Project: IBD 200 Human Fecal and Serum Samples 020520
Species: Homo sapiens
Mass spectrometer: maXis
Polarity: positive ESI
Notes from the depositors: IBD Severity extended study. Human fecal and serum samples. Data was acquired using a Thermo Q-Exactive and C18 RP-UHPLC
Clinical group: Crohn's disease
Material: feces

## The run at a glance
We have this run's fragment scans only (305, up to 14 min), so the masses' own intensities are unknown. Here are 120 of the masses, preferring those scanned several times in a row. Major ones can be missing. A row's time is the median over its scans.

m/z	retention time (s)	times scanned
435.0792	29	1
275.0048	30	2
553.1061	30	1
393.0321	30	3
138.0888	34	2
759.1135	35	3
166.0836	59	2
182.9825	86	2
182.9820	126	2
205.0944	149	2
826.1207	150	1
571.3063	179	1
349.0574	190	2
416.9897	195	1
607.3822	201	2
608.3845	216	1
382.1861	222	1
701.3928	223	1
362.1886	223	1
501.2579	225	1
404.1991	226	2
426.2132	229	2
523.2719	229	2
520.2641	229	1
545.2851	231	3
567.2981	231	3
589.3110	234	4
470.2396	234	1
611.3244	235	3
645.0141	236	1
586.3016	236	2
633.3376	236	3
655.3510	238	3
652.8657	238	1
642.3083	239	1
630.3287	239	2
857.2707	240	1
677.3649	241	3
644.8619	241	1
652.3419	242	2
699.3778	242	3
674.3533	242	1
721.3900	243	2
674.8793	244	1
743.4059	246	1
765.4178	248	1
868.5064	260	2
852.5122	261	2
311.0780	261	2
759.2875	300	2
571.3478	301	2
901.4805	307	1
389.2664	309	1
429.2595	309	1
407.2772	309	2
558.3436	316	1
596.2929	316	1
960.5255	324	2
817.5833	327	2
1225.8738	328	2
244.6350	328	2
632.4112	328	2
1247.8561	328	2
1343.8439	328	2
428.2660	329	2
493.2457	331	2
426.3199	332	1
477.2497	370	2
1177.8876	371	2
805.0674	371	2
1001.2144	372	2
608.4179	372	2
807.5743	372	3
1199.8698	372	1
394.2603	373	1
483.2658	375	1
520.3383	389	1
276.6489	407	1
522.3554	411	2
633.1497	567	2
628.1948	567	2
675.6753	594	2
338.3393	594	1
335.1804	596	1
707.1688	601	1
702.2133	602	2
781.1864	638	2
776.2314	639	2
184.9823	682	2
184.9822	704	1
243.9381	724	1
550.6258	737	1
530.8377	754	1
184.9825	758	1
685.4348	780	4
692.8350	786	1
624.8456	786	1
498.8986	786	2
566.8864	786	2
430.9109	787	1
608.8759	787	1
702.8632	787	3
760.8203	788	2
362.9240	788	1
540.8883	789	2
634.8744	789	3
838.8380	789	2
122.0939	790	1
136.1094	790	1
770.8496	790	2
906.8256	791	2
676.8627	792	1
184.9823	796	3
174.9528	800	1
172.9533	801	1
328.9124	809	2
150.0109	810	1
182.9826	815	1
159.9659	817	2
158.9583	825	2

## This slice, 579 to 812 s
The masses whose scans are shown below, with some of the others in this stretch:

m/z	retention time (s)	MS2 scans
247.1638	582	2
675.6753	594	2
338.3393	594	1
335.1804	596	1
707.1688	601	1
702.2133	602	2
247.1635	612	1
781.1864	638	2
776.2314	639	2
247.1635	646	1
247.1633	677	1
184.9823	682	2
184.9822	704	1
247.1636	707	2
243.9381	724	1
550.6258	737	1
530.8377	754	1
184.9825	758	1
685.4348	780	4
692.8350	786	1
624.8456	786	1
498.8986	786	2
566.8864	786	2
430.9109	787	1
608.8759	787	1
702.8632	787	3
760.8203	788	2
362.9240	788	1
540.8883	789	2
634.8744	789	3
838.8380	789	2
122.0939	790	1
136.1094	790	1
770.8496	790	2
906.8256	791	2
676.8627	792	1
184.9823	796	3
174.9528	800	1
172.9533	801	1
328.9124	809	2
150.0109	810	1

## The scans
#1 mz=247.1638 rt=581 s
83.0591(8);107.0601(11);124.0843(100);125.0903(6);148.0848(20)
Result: Ion formula probably C12H19N6+. A better scan would help confirm this. Some main peaks are unassigned, so the spectrum may be mixed.

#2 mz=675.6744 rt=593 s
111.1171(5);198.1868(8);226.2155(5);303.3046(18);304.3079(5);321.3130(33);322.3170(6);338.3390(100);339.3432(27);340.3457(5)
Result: The ion is C44H87N2O2+. A better scan would help confirm this.

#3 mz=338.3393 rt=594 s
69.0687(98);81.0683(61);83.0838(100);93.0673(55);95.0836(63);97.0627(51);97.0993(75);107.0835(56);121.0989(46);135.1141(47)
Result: The ion is C22H44NO+. A better scan would help confirm this. Some main peaks are unassigned, so the spectrum may be mixed.

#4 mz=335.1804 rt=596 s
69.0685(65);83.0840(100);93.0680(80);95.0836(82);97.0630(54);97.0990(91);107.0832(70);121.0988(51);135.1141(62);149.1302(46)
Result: Ion formula probably C14H27N2O7+. The call may need more than this one scan. Some main peaks are unassigned, so the spectrum may be mixed.

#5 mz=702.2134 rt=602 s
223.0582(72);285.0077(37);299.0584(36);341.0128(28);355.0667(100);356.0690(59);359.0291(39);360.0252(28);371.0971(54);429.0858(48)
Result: Likely siloxane background ion.

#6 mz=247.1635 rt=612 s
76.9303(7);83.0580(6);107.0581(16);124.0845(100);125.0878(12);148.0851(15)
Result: Ion formula probably C12H19N6+. A better scan would help confirm this. Some main peaks are unassigned, so the spectrum may be mixed.

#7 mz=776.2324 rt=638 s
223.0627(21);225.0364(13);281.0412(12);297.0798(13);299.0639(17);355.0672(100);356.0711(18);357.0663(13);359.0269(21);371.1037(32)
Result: Likely siloxane background ion.

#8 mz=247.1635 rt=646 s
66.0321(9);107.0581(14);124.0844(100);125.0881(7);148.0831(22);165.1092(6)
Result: Ion formula probably C12H19N6+. A better scan would help confirm this. Some main peaks are unassigned, so the spectrum may be mixed.

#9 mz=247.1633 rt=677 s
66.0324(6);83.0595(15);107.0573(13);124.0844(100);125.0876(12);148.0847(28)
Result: Ion formula probably C12H19N6+. A better scan would help confirm this. Some main peaks are unassigned, so the spectrum may be mixed.

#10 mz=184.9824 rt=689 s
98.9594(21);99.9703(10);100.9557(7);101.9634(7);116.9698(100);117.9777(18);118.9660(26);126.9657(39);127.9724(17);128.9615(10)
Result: Likely inorganic or metal-containing ion.

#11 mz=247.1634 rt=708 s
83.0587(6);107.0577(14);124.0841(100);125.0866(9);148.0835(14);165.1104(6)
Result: Ion formula probably C12H19N6+. A better scan would help confirm this. Some main peaks are unassigned, so the spectrum may be mixed.

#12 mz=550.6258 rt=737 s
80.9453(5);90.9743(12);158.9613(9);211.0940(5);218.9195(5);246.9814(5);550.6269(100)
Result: Likely inorganic or metal-containing ion.

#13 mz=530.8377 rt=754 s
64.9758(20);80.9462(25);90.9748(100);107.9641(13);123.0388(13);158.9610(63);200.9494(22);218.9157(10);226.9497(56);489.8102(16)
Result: Likely inorganic or metal-containing ion.

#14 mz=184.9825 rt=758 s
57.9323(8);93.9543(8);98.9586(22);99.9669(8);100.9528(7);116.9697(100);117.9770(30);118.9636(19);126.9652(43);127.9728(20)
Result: Likely inorganic or metal-containing ion.

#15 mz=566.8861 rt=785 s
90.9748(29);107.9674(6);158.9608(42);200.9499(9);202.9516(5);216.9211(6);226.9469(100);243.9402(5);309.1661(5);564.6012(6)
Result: Likely salt cluster ion.

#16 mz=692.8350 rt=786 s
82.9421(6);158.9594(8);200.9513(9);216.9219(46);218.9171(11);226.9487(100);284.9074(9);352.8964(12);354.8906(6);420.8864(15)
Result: Likely inorganic or metal-containing ion.

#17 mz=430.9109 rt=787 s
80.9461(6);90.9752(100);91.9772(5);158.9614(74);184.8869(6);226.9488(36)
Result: Likely salt cluster ion.

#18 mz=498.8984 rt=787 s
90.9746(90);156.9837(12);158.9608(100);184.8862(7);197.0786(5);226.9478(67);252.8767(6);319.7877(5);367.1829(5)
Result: Likely salt cluster ion.

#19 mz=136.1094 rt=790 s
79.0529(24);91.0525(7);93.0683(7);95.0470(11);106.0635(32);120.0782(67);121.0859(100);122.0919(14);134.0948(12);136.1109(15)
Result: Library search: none. No confident formula. By mass alone: 121.0859 C5H13O3+.

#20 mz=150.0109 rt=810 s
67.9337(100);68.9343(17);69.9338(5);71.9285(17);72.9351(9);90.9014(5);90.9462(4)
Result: Likely inorganic or metal-containing ion.

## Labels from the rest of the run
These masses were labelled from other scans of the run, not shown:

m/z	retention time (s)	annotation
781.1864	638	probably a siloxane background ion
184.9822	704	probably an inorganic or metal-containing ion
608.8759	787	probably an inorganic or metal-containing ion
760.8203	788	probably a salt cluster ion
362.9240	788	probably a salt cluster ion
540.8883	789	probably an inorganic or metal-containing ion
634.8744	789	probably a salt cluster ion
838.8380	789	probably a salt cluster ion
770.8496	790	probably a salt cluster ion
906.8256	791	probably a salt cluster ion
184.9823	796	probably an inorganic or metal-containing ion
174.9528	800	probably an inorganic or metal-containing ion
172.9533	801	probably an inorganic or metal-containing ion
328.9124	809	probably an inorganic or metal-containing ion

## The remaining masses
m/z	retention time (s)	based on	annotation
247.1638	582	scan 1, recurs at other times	tentatively C12H19N6+ (the spectrum may be mixed) (perhaps background, or a peak's tail)
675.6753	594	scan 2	probably C44H87N2O2+
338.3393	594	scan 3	probably C22H44NO+ (the spectrum may be mixed)
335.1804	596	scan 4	tentatively C14H27N2O7+ (the spectrum may be mixed)
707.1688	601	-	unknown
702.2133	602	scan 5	probably a siloxane background ion
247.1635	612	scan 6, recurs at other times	tentatively C12H19N6+ (the spectrum may be mixed) (perhaps background, or a peak's tail)
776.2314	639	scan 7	probably a siloxane background ion
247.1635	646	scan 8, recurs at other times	tentatively C12H19N6+ (the spectrum may be mixed) (perhaps background, or a peak's tail)
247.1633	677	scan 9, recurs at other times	tentatively C12H19N6+ (the spectrum may be mixed) (perhaps background, or a peak's tail)
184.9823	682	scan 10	probably an inorganic or metal-containing ion
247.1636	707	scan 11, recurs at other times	tentatively C12H19N6+ (the spectrum may be mixed) (perhaps background, or a peak's tail)
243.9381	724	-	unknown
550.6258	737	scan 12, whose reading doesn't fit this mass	unknown
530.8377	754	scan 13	probably an inorganic or metal-containing ion
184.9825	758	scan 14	probably an inorganic or metal-containing ion
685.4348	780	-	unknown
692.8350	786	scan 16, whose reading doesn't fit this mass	unknown
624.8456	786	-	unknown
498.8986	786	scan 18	probably a salt cluster ion
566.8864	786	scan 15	probably a salt cluster ion
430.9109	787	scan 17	probably a salt cluster ion
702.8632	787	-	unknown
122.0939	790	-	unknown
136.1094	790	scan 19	unknown
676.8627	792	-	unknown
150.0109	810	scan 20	probably an inorganic or metal-containing ion